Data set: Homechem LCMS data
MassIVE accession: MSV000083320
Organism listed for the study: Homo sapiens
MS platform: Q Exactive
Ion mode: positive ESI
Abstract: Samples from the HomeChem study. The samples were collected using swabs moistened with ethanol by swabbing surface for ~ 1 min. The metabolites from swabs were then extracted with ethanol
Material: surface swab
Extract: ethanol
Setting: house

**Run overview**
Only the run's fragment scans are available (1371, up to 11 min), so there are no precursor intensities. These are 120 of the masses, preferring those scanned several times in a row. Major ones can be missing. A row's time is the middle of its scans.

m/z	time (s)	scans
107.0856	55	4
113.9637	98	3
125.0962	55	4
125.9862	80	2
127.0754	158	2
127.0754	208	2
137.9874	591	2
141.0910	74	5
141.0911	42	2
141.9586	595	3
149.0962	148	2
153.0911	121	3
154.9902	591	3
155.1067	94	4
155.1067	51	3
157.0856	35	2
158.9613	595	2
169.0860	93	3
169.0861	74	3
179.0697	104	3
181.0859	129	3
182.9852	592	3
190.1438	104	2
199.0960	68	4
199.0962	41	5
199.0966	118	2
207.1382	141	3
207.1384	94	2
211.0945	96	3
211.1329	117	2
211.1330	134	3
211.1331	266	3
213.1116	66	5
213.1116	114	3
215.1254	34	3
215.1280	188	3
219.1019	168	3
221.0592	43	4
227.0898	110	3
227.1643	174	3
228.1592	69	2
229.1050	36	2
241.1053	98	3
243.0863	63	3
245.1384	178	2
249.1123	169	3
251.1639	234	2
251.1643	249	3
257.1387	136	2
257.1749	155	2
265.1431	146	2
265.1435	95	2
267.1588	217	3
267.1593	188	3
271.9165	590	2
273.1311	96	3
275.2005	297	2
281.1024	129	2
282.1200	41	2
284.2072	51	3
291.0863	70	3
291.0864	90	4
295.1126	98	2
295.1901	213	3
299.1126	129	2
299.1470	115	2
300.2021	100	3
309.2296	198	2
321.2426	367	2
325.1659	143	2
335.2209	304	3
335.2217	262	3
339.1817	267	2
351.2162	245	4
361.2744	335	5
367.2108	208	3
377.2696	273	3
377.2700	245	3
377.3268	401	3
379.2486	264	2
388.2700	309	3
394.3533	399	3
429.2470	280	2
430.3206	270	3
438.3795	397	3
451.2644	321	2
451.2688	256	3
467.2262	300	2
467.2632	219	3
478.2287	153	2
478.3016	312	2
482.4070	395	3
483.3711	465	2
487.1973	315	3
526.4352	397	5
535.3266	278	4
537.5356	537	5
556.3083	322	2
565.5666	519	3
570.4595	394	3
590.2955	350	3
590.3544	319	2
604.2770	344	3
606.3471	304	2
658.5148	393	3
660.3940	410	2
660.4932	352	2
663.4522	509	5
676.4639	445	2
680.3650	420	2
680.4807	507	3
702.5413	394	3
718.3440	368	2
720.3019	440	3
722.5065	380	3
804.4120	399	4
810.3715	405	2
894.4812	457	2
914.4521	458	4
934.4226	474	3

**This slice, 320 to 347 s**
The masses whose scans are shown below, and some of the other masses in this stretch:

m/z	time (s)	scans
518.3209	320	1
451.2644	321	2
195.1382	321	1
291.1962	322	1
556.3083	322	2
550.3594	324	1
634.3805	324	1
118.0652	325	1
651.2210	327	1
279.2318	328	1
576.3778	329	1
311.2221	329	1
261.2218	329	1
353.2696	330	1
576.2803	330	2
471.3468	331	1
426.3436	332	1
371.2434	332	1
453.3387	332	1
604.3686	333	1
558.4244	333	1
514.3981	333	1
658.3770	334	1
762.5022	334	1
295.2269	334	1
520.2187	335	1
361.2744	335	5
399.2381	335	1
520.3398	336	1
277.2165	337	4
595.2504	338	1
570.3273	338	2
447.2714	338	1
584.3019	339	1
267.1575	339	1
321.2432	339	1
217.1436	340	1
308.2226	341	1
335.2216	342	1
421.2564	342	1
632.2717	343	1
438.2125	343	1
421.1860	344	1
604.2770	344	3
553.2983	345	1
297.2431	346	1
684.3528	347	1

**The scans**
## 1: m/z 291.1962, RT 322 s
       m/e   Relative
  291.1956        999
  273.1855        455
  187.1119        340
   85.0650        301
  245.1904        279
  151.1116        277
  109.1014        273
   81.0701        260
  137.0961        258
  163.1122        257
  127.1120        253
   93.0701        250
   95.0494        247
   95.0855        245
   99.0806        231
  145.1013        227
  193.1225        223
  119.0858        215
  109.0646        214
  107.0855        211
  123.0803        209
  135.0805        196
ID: Composition C18H27O3+; not identified further.
Assigned peaks:
  291.1956 = C18H27O3+ (precursor)
  273.1855 = C18H25O2+ (H2O lost)
  245.1904 = C17H25O+ (CH2O2 lost)
  193.1225 = C12H17O2+ (C6H10O lost)
  187.1119 = C13H15O+ (C5H12O2 lost)
  163.1122 = C11H15O+ (C7H12O2 lost)
  151.1116 = C10H15O+ (C8H12O2 lost)
  145.1013 = C11H13+ (C7H14O3 lost)
  137.0961 = C9H13O+ (C9H14O2 lost)
  135.0805 = C9H11O+ (C9H16O2 lost)
  127.1120 = C8H15O+ (C10H12O2 lost)
  123.0803 = C8H11O+ (C10H16O2 lost)
  119.0858 = C9H11+ (C9H16O3 lost)
  109.1014 = C8H13+ (C10H14O3 lost)
  109.0646 = C7H9O+ (C11H18O2 lost)
  107.0855 = C8H11+ (C10H16O3 lost)
  99.0806 = C6H11O+ (C12H16O2 lost)
  95.0855 = C7H11+ (C11H16O3 lost)
  95.0494 = C6H7O+ (C12H20O2 lost)
  93.0701 = C7H9+ (C11H18O3 lost)
  85.0650 = C5H9O+
  81.0701 = C6H9+

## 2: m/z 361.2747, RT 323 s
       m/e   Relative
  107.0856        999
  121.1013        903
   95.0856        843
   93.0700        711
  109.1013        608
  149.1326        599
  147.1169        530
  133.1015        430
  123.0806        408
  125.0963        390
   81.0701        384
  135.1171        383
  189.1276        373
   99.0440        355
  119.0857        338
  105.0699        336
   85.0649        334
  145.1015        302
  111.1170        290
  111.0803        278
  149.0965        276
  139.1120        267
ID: Composition C23H37O3+; not identified further.
Assigned peaks:
  189.1276 = C13H17O+ (C10H20O2 lost)
  149.1326 = C11H17+
  149.0965 = C10H13O+
  147.1169 = C11H15+
  145.1015 = C11H13+
  139.1120 = C9H15O+
  135.1171 = C10H15+
  133.1015 = C10H13+
  125.0963 = C8H13O+
  123.0806 = C8H11O+
  121.1013 = C9H13+
  119.0857 = C9H11+
  111.1170 = C8H15+
  111.0803 = C7H11O+
  109.1013 = C8H13+
  107.0856 = C8H11+
  105.0699 = C8H9+
  99.0440 = C5H7O2+
  95.0856 = C7H11+
  93.0700 = C7H9+
  85.0649 = C5H9O+
  81.0701 = C6H9+

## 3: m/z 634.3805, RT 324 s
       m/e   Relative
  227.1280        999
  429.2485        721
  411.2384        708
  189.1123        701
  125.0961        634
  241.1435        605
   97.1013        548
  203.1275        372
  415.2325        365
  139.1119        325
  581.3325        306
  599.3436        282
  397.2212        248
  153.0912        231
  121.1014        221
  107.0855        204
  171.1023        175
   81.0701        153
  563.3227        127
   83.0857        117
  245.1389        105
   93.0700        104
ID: Best ion formula, uncertain: C31H56NO12+.
Assigned peaks:
  599.3436 = C31H51O11+ (H2O + NH3 lost)
  581.3325 = C31H49O10+ (2 H2O + NH3 lost)
  563.3227 = C31H47O9+
  429.2485 = C22H37O8+
  415.2325 = C21H35O8+
  411.2384 = C22H35O7+
  397.2212 = C21H33O7+
  245.1389 = C12H21O5+
  241.1435 = C13H21O4+
  227.1280 = C12H19O4+
  203.1275 = C10H19O4+
  189.1123 = C9H17O4+
  171.1023 = C9H15O3+
  153.0912 = C9H13O2+
  139.1119 = C9H15O+
  125.0961 = C8H13O+
  121.1014 = C9H13+
  107.0855 = C8H11+
  97.1013 = C7H13+
  93.0700 = C7H9+
  83.0857 = C6H11+
  81.0701 = C6H9+

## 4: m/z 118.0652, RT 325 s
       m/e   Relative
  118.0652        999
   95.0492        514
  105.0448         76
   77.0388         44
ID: Best ion formula, uncertain: C8H8N+.

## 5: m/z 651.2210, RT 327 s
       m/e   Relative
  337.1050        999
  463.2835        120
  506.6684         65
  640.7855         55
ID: Best ion formula, uncertain: C36H36NaO10+.
Assigned peaks:
  337.1050 = C18H18NaO5+

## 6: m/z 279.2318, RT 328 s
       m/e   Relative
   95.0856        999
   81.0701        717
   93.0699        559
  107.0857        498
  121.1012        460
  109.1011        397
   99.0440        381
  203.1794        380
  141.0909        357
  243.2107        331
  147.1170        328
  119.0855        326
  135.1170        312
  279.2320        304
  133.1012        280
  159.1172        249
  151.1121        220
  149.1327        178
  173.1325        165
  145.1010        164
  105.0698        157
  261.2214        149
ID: Composition C18H31O2+; not identified further. Class: Fatty Acyls.
Assigned peaks:
  279.2320 = C18H31O2+ (precursor)
  261.2214 = C18H29O+ (H2O lost)
  243.2107 = C18H27+ (2 H2O lost)
  203.1794 = C15H23+ (C3H8O2 lost)
  151.1121 = C10H15O+ (C8H16O lost)
  149.1327 = C11H17+ (C7H14O2 lost)
  147.1170 = C11H15+ (C7H16O2 lost)
  145.1010 = C11H13+
  141.0909 = C8H13O2+ (C10H18 lost)
  135.1170 = C10H15+ (C8H16O2 lost)
  133.1012 = C10H13+ (C8H18O2 lost)
  121.1012 = C9H13+ (C9H18O2 lost)
  119.0855 = C9H11+ (C9H20O2 lost)
  109.1011 = C8H13+ (C10H18O2 lost)
  107.0857 = C8H11+ (C10H20O2 lost)
  105.0698 = C8H9+ (C10H22O2 lost)
  99.0440 = C5H7O2+ (C13H24 lost)
  95.0856 = C7H11+ (C11H20O2 lost)
  93.0699 = C7H9+ (C11H22O2 lost)
  81.0701 = C6H9+ (C12H22O2 lost)

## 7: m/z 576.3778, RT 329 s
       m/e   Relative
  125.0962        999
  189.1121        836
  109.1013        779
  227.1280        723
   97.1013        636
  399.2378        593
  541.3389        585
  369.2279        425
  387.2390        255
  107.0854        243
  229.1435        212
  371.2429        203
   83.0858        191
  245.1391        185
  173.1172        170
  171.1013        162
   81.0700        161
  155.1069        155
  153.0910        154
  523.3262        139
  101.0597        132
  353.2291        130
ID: Best ion formula, uncertain: C29H54NO10+.
Assigned peaks:
  541.3389 = C29H49O9+ (H2O + NH3 lost)
  523.3262 = C29H47O8+ (2 H2O + NH3 lost)
  399.2378 = C21H35O7+ (C8H19NO3 lost)
  387.2390 = C20H35O7+ (C9H19NO3 lost)
  371.2429 = C20H35O6+
  369.2279 = C20H33O6+
  245.1391 = C12H21O5+
  229.1435 = C12H21O4+
  227.1280 = C12H19O4+
  189.1121 = C9H17O4+
  173.1172 = C9H17O3+
  171.1013 = C9H15O3+
  155.1069 = C9H15O2+
  153.0910 = C9H13O2+
  125.0962 = C8H13O+
  109.1013 = C8H13+
  107.0854 = C8H11+
  101.0597 = C5H9O2+
  97.1013 = C7H13+
  83.0858 = C6H11+
  81.0700 = C6H9+

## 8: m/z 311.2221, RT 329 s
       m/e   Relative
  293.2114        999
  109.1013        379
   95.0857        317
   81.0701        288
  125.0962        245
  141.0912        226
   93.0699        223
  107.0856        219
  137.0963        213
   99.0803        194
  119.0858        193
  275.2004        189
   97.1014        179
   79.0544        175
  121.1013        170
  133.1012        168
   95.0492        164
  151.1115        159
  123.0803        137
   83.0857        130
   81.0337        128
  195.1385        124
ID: Composition C18H31O4+; not identified further. Class: Fatty Acyls.
Assigned peaks:
  293.2114 = C18H29O3+ (H2O lost)
  275.2004 = C18H27O2+ (2 H2O lost)
  195.1385 = C12H19O2+ (C6H12O2 lost)
  151.1115 = C10H15O+ (C8H16O3 lost)
  141.0912 = C8H13O2+ (C10H18O2 lost)
  137.0963 = C9H13O+ (C9H18O3 lost)
  133.1012 = C10H13+ (C8H18O4 lost)
  125.0962 = C8H13O+ (C10H18O3 lost)
  123.0803 = C8H11O+ (C10H20O3 lost)
  121.1013 = C9H13+ (C9H18O4 lost)
  119.0858 = C9H11+ (C9H20O4 lost)
  109.1013 = C8H13+
  107.0856 = C8H11+
  99.0803 = C6H11O+
  97.1014 = C7H13+
  95.0857 = C7H11+
  95.0492 = C6H7O+
  93.0699 = C7H9+
  83.0857 = C6H11+
  81.0701 = C6H9+
  81.0337 = C5H5O+
  79.0544 = C6H7+

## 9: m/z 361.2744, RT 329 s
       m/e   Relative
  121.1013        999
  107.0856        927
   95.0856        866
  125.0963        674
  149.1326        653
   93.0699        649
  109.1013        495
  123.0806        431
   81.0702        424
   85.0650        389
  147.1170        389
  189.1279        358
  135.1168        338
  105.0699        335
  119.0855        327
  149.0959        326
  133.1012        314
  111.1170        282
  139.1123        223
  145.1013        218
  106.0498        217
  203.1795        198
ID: Composition C23H37O3+; not identified further.
Assigned peaks:
  203.1795 = C15H23+ (C8H14O3 lost)
  189.1279 = C13H17O+ (C10H20O2 lost)
  149.1326 = C11H17+
  149.0959 = C10H13O+
  147.1170 = C11H15+
  145.1013 = C11H13+
  139.1123 = C9H15O+
  135.1168 = C10H15+
  133.1012 = C10H13+
  125.0963 = C8H13O+
  123.0806 = C8H11O+
  121.1013 = C9H13+
  119.0855 = C9H11+
  111.1170 = C8H15+
  109.1013 = C8H13+
  107.0856 = C8H11+
  105.0699 = C8H9+
  95.0856 = C7H11+
  93.0699 = C7H9+
  85.0650 = C5H9O+
  81.0702 = C6H9+

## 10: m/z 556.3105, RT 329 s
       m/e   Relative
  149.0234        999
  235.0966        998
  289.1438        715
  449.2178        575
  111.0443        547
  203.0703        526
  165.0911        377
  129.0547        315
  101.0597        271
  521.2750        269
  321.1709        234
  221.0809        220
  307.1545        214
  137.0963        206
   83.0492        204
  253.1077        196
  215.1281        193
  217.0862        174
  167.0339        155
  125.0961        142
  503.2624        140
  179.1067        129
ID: Ion C28H46NO10+, likely [M+NH4]+ of C28H42O10; structure open.
Assigned peaks:
  521.2750 = C28H41O9+ (H2O + NH3 lost)
  503.2624 = C28H39O8+ (2 H2O + NH3 lost)
  321.1709 = C18H25O5+
  307.1545 = C17H23O5+
  289.1438 = C17H21O4+
  253.1077 = C13H17O5+
  235.0966 = C13H15O4+
  221.0809 = C12H13O4+
  217.0862 = C13H13O3+
  215.1281 = C11H19O4+
  203.0703 = C12H11O3+
  179.1067 = C11H15O2+
  167.0339 = C8H7O4+
  165.0911 = C10H13O2+
  149.0234 = C8H5O3+
  137.0963 = C9H13O+
  129.0547 = C6H9O3+
  125.0961 = C8H13O+
  111.0443 = C6H7O2+
  101.0597 = C5H9O2+
  83.0492 = C5H7O+

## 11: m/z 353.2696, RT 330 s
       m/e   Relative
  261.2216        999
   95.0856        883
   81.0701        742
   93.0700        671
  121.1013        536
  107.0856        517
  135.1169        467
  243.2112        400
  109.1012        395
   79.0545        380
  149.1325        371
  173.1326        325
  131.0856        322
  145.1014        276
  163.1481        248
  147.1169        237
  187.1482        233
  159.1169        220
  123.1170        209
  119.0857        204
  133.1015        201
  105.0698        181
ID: A weak lead: MG 18:3, C21H36O4, [M+H]+.
Assigned peaks:
  261.2216 = C18H29O+ (C3H8O3 lost)
  243.2112 = C18H27+
  187.1482 = C14H19+
  173.1326 = C13H17+
  163.1481 = C12H19+ (C9H18O4 lost)
  159.1169 = C12H15+
  149.1325 = C11H17+
  147.1169 = C11H15+
  145.1014 = C11H13+
  135.1169 = C10H15+
  133.1015 = C10H13+
  131.0856 = C10H11+
  123.1170 = C9H15+
  121.1013 = C9H13+
  119.0857 = C9H11+
  109.1012 = C8H13+
  107.0856 = C8H11+
  105.0698 = C8H9+
  95.0856 = C7H11+
  93.0700 = C7H9+
  81.0701 = C6H9+
  79.0545 = C6H7+

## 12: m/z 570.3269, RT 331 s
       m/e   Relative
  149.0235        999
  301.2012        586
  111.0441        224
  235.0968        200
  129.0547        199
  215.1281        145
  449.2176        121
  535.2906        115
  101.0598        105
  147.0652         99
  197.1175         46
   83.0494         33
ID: Best ion formula, uncertain: C24H53NNaO10S+. Another ion of the same compound would help confirm this.
Assigned peaks:
  301.2012 = C16H29O5+
  235.0968 = C13H15O4+
  215.1281 = C11H19O4+
  197.1175 = C11H17O3+
  149.0235 = C8H5O3+
  147.0652 = C6H11O4+
  129.0547 = C6H9O3+
  111.0441 = C6H7O2+
  101.0598 = C5H9O2+

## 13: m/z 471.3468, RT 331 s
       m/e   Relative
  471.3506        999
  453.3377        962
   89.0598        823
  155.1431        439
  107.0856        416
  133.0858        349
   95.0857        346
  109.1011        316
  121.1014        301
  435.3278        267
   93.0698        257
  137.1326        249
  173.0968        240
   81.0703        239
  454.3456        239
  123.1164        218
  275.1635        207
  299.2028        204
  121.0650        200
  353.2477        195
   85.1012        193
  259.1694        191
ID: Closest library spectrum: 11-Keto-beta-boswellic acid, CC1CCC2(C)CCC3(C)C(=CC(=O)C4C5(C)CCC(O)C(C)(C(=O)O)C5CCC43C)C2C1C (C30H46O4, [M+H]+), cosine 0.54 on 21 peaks; too weak to name it. Fragments with one fitting formula: 155.1431 C10H19O+, 137.1326 C10H17+, 133.0858 C6H13O3+, 123.1164 C9H15+, 121.1014 C9H13+, 121.0650 C8H9O+, 109.1011 C8H13+, 107.0856 C8H11+, 95.0857 C7H11+, 93.0698 C7H9+, 89.0598 C4H9O2+, 85.1012 C6H13+, 81.0703 C6H9+. Often a marker: 133.0858 (polyethylene glycol unit), 89.0598 (polyethylene glycol unit); isomers are possible.

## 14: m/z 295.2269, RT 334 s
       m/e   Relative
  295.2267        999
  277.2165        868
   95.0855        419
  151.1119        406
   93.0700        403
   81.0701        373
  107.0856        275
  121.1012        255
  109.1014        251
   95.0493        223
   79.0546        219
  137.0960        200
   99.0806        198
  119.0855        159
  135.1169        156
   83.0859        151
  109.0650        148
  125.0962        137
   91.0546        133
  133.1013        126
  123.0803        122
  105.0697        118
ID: Ion C18H31O3+, likely [M+H]+ of C18H30O3; structure open.
Assigned peaks:
  295.2267 = C18H31O3+ (precursor)
  277.2165 = C18H29O2+ (H2O lost)
  151.1119 = C10H15O+ (C8H16O2 lost)
  137.0960 = C9H13O+ (C9H18O2 lost)
  135.1169 = C10H15+ (C8H16O3 lost)
  133.1013 = C10H13+ (C8H18O3 lost)
  125.0962 = C8H13O+ (C10H18O2 lost)
  123.0803 = C8H11O+ (C10H20O2 lost)
  121.1012 = C9H13+ (C9H18O3 lost)
  119.0855 = C9H11+ (C9H20O3 lost)
  109.1014 = C8H13+ (C10H18O3 lost)
  109.0650 = C7H9O+ (C11H22O2 lost)
  107.0856 = C8H11+ (C10H20O3 lost)
  105.0697 = C8H9+ (C10H22O3 lost)
  99.0806 = C6H11O+ (C12H20O2 lost)
  95.0855 = C7H11+
  95.0493 = C6H7O+
  93.0700 = C7H9+
  91.0546 = C7H7+
  83.0859 = C6H11+
  81.0701 = C6H9+
  79.0546 = C6H7+

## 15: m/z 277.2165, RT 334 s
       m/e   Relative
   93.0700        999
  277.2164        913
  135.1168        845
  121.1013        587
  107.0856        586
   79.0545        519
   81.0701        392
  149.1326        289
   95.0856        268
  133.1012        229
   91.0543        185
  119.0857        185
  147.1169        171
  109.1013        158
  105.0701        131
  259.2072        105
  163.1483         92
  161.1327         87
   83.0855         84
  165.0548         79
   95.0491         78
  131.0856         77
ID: Composition C18H29O2+; not identified further.
Assigned peaks:
  277.2164 = C18H29O2+ (precursor)
  163.1483 = C12H19+ (C6H10O2 lost)
  161.1327 = C12H17+ (C6H12O2 lost)
  149.1326 = C11H17+ (C7H12O2 lost)
  147.1169 = C11H15+ (C7H14O2 lost)
  135.1168 = C10H15+ (C8H14O2 lost)
  133.1012 = C10H13+ (C8H16O2 lost)
  131.0856 = C10H11+ (C8H18O2 lost)
  121.1013 = C9H13+ (C9H16O2 lost)
  119.0857 = C9H11+ (C9H18O2 lost)
  109.1013 = C8H13+ (C10H16O2 lost)
  107.0856 = C8H11+ (C10H18O2 lost)
  105.0701 = C8H9+ (C10H20O2 lost)
  95.0856 = C7H11+ (C11H18O2 lost)
  95.0491 = C6H7O+ (C12H22O lost)
  93.0700 = C7H9+ (C11H20O2 lost)
  91.0543 = C7H7+ (C11H22O2 lost)
  83.0855 = C6H11+ (C12H18O2 lost)
  81.0701 = C6H9+ (C12H20O2 lost)
  79.0545 = C6H7+ (C12H22O2 lost)

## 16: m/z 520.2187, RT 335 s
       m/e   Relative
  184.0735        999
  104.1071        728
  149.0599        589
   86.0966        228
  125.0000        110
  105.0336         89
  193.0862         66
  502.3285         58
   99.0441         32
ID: Ranked ion formulas (unconfirmed): C26H34NO10+ 0.82; C21H39NNaO10S+ 0.11. Assuming C26H34NO10+: fragments: 193.0862 C11H13O3+, 149.0599 C9H9O2+, 105.0336 C7H5O+.

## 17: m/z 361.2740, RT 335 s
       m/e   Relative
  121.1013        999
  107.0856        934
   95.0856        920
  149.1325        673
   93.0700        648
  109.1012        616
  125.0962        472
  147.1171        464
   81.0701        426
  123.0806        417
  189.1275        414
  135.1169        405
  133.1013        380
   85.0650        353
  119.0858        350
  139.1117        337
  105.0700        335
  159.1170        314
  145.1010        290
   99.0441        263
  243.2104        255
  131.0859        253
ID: Composition C23H37O3+; not identified further.
Assigned peaks:
  243.2104 = C18H27+ (C5H10O3 lost)
  189.1275 = C13H17O+ (C10H20O2 lost)
  159.1170 = C12H15+
  149.1325 = C11H17+
  147.1171 = C11H15+
  145.1010 = C11H13+
  139.1117 = C9H15O+
  135.1169 = C10H15+
  133.1013 = C10H13+
  131.0859 = C10H11+
  125.0962 = C8H13O+
  123.0806 = C8H11O+
  121.1013 = C9H13+
  119.0858 = C9H11+
  109.1012 = C8H13+
  107.0856 = C8H11+
  105.0700 = C8H9+
  99.0441 = C5H7O2+
  95.0856 = C7H11+
  93.0700 = C7H9+
  85.0650 = C5H9O+
  81.0701 = C6H9+

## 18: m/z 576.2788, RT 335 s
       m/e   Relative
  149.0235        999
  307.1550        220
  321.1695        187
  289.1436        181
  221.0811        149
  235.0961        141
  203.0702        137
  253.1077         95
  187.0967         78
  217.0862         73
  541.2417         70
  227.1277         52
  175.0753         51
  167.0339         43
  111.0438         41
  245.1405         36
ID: Ion C30H42NO10+, likely [M+NH4]+ of C30H38O10; structure open.
Assigned peaks:
  541.2417 = C30H37O9+ (H2O + NH3 lost)
  321.1695 = C18H25O5+
  307.1550 = C17H23O5+
  289.1436 = C17H21O4+
  253.1077 = C13H17O5+
  235.0961 = C13H15O4+
  227.1277 = C12H19O4+
  221.0811 = C12H13O4+
  217.0862 = C13H13O3+
  203.0702 = C12H11O3+
  187.0967 = C9H15O4+
  175.0753 = C11H11O2+
  167.0339 = C8H7O4+
  149.0235 = C8H5O3+
  111.0438 = C6H7O2+

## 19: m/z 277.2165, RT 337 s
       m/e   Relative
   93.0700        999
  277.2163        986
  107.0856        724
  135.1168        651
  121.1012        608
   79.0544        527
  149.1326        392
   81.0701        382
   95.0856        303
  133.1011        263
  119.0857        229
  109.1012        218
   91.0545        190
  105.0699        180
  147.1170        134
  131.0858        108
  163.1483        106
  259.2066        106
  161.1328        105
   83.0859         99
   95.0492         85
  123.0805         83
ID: Composition C18H29O2+; not identified further.
Assigned peaks:
  277.2163 = C18H29O2+ (precursor)
  259.2066 = C18H27O+ (H2O lost)
  163.1483 = C12H19+ (C6H10O2 lost)
  161.1328 = C12H17+ (C6H12O2 lost)
  149.1326 = C11H17+ (C7H12O2 lost)
  147.1170 = C11H15+ (C7H14O2 lost)
  135.1168 = C10H15+ (C8H14O2 lost)
  133.1011 = C10H13+ (C8H16O2 lost)
  131.0858 = C10H11+ (C8H18O2 lost)
  123.0805 = C8H11O+ (C10H18O lost)
  121.1012 = C9H13+ (C9H16O2 lost)
  119.0857 = C9H11+ (C9H18O2 lost)
  109.1012 = C8H13+ (C10H16O2 lost)
  107.0856 = C8H11+ (C10H18O2 lost)
  105.0699 = C8H9+ (C10H20O2 lost)
  95.0856 = C7H11+ (C11H18O2 lost)
  95.0492 = C6H7O+ (C12H22O lost)
  93.0700 = C7H9+ (C11H20O2 lost)
  91.0545 = C7H7+ (C11H22O2 lost)
  83.0859 = C6H11+ (C12H18O2 lost)
  81.0701 = C6H9+ (C12H20O2 lost)
  79.0544 = C6H7+ (C12H22O2 lost)

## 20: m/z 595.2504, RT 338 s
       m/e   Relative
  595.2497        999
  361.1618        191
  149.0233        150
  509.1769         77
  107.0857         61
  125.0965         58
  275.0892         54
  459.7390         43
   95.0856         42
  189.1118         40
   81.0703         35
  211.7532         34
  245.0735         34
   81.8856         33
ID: Ion C31H40NaO10+, likely [M+Na]+ of C31H40O10; structure open. Another ion of the same compound would help confirm this.
Assigned peaks:
  595.2497 = C31H40NaO10+ (precursor)
  509.1769 = C26H30NaO9+ (C5H10O lost)
  361.1618 = C18H26NaO6+
  275.0892 = C13H16NaO5+
  189.1118 = C9H17O4+
  149.0233 = C8H5O3+
  125.0965 = C8H13O+
  107.0857 = C8H11+
  95.0856 = C7H11+
  81.0703 = C6H9+

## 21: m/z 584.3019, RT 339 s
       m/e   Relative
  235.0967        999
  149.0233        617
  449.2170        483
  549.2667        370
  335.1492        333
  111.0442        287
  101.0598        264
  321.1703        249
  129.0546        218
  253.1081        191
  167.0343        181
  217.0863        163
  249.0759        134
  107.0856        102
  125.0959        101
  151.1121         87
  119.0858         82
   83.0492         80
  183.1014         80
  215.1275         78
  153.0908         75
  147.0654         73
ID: Fragments with one fitting formula: 151.1121 C10H15O+, 147.0654 C6H11O4+, 129.0546 C6H9O3+, 119.0858 C9H11+, 111.0442 C6H7O2+, 107.0856 C8H11+, 101.0598 C5H9O2+, 83.0492 C5H7O+.

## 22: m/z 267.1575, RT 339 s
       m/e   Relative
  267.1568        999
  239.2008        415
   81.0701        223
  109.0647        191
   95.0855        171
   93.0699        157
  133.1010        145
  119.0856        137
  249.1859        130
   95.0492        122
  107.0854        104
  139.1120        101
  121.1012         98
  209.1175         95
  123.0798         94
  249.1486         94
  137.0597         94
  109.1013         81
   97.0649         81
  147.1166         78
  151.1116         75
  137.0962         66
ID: Composition C13H24NaO4+; not identified further. Class: Fatty Acyls. Another ion of the same compound would help confirm this.
Assigned peaks:
  267.1568 = C13H24NaO4+ (precursor)
  151.1116 = C10H15O+
  147.1166 = C11H15+
  139.1120 = C9H15O+ (C4H9NaO3 lost)
  137.0962 = C9H13O+
  137.0597 = C8H9O2+
  133.1010 = C10H13+
  123.0798 = C8H11O+
  121.1012 = C9H13+
  119.0856 = C9H11+
  109.1013 = C8H13+ (C5H11NaO4 lost)
  109.0647 = C7H9O+
  107.0854 = C8H11+
  97.0649 = C6H9O+ (C7H15NaO3 lost)
  95.0855 = C7H11+ (C6H13NaO4 lost)
  95.0492 = C6H7O+
  93.0699 = C7H9+
  81.0701 = C6H9+ (C7H15NaO4 lost)

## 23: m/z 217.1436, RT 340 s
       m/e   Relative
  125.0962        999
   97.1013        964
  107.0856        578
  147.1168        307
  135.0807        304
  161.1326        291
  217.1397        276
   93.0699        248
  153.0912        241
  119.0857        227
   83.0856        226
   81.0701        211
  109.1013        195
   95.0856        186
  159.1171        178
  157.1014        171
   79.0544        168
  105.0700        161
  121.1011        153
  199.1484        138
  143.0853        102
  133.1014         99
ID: Ion C11H21O4+, likely [M+H]+ of C11H20O4; structure open.
Assigned peaks:
  153.0912 = C9H13O2+
  135.0807 = C9H11O+
  133.1014 = C10H13+
  125.0962 = C8H13O+ (C3H8O3 lost)
  121.1011 = C9H13+
  119.0857 = C9H11+
  109.1013 = C8H13+ (C3H8O4 lost)
  107.0856 = C8H11+
  105.0700 = C8H9+
  97.1013 = C7H13+ (C4H8O4 lost)
  95.0856 = C7H11+ (C4H10O4 lost)
  93.0699 = C7H9+
  83.0856 = C6H11+ (C5H10O4 lost)
  81.0701 = C6H9+ (C5H12O4 lost)
  79.0544 = C6H7+

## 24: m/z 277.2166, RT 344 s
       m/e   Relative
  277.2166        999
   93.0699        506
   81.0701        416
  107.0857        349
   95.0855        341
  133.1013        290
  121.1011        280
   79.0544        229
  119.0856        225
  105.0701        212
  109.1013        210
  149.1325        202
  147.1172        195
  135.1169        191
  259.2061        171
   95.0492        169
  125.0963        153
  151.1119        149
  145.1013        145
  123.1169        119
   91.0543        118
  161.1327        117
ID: Composition C18H29O2+; not identified further.
Assigned peaks:
  277.2166 = C18H29O2+ (precursor)
  259.2061 = C18H27O+ (H2O lost)
  161.1327 = C12H17+ (C6H12O2 lost)
  151.1119 = C10H15O+ (C8H14O lost)
  149.1325 = C11H17+ (C7H12O2 lost)
  147.1172 = C11H15+ (C7H14O2 lost)
  145.1013 = C11H13+ (C7H16O2 lost)
  135.1169 = C10H15+ (C8H14O2 lost)
  133.1013 = C10H13+ (C8H16O2 lost)
  125.0963 = C8H13O+ (C10H16O lost)
  123.1169 = C9H15+ (C9H14O2 lost)
  121.1011 = C9H13+ (C9H16O2 lost)
  119.0856 = C9H11+ (C9H18O2 lost)
  109.1013 = C8H13+ (C10H16O2 lost)
  107.0857 = C8H11+ (C10H18O2 lost)
  105.0701 = C8H9+ (C10H20O2 lost)
  95.0855 = C7H11+ (C11H18O2 lost)
  95.0492 = C6H7O+ (C12H22O lost)
  93.0699 = C7H9+ (C11H20O2 lost)
  91.0543 = C7H7+ (C11H22O2 lost)
  81.0701 = C6H9+ (C12H20O2 lost)
  79.0544 = C6H7+ (C12H22O2 lost)

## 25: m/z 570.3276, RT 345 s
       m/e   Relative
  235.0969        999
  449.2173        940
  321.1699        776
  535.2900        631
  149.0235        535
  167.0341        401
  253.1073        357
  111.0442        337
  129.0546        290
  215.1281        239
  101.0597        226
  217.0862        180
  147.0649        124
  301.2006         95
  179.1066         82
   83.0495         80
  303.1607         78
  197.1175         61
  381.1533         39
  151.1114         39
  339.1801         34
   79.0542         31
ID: Composition C29H48NO10+; not identified further. Another ion of the same compound would help confirm this.
Assigned peaks:
  535.2900 = C29H43O9+ (H2O + NH3 lost)
  321.1699 = C18H25O5+
  301.2006 = C16H29O5+
  253.1073 = C13H17O5+
  235.0969 = C13H15O4+
  217.0862 = C13H13O3+
  215.1281 = C11H19O4+
  197.1175 = C11H17O3+
  179.1066 = C11H15O2+
  167.0341 = C8H7O4+
  149.0235 = C8H5O3+
  147.0649 = C6H11O4+
  129.0546 = C6H9O3+
  111.0442 = C6H7O2+
  101.0597 = C5H9O2+
  83.0495 = C5H7O+

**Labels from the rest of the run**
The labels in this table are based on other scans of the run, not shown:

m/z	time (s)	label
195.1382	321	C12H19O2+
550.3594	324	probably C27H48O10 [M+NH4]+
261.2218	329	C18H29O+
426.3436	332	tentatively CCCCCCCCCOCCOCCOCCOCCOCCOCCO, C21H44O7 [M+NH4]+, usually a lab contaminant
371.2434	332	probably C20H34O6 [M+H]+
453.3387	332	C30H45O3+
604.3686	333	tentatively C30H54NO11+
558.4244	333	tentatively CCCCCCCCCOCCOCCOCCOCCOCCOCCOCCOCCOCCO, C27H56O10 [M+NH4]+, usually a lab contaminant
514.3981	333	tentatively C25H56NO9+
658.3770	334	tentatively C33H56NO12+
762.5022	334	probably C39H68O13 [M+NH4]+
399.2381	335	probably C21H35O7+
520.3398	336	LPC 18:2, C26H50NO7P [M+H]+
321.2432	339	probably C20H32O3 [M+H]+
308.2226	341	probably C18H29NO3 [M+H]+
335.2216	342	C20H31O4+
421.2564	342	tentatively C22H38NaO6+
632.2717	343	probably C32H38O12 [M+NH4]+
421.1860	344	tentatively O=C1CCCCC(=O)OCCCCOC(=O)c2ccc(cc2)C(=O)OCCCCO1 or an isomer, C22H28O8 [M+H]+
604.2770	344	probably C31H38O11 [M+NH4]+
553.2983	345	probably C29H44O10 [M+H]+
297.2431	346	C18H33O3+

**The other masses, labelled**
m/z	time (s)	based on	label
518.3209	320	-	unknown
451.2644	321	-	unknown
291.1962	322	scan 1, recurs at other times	C18H27O3+ (perhaps background, or a peak's tail)
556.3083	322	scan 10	probably C28H42O10 [M+NH4]+
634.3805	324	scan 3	tentatively C31H56NO12+
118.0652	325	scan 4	tentatively C8H8N+
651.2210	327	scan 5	tentatively C36H36NaO10+
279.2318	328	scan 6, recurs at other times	C18H31O2+ (perhaps background, or a peak's tail)
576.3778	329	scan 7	tentatively C29H54NO10+
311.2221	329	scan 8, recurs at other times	C18H31O4+ (perhaps background, or a peak's tail)
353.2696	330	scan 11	tentatively MG 18:3, C21H36O4 [M+H]+
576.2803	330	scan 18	probably C30H38O10 [M+NH4]+
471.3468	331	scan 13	unknown
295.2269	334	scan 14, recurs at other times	probably C18H30O3 [M+H]+ (perhaps background, or a peak's tail)
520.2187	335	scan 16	unknown
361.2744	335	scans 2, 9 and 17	C23H37O3+
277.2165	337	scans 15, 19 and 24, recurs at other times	C18H29O2+ (perhaps background, or a peak's tail)
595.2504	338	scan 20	probably C31H40O10 [M+Na]+
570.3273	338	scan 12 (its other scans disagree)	tentatively C24H53NNaO10S+
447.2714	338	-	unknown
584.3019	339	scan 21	unknown
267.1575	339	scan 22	probably C13H24NaO4+
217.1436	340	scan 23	probably C11H20O4 [M+H]+
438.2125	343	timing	probably [M+NH4]+ of the molecule that gives 421.1860 (C22H28O8)
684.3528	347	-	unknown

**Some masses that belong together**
- At 344 s, 2 masses probably come from one molecule, tentatively O=C1CCCCC(=O)OCCCCOC(=O)c2ccc(cc2)C(=O)OCCCCO1 or an isomer (C22H28O8): 421.1860 [M+H]+ and 438.2125 [M+NH4]+.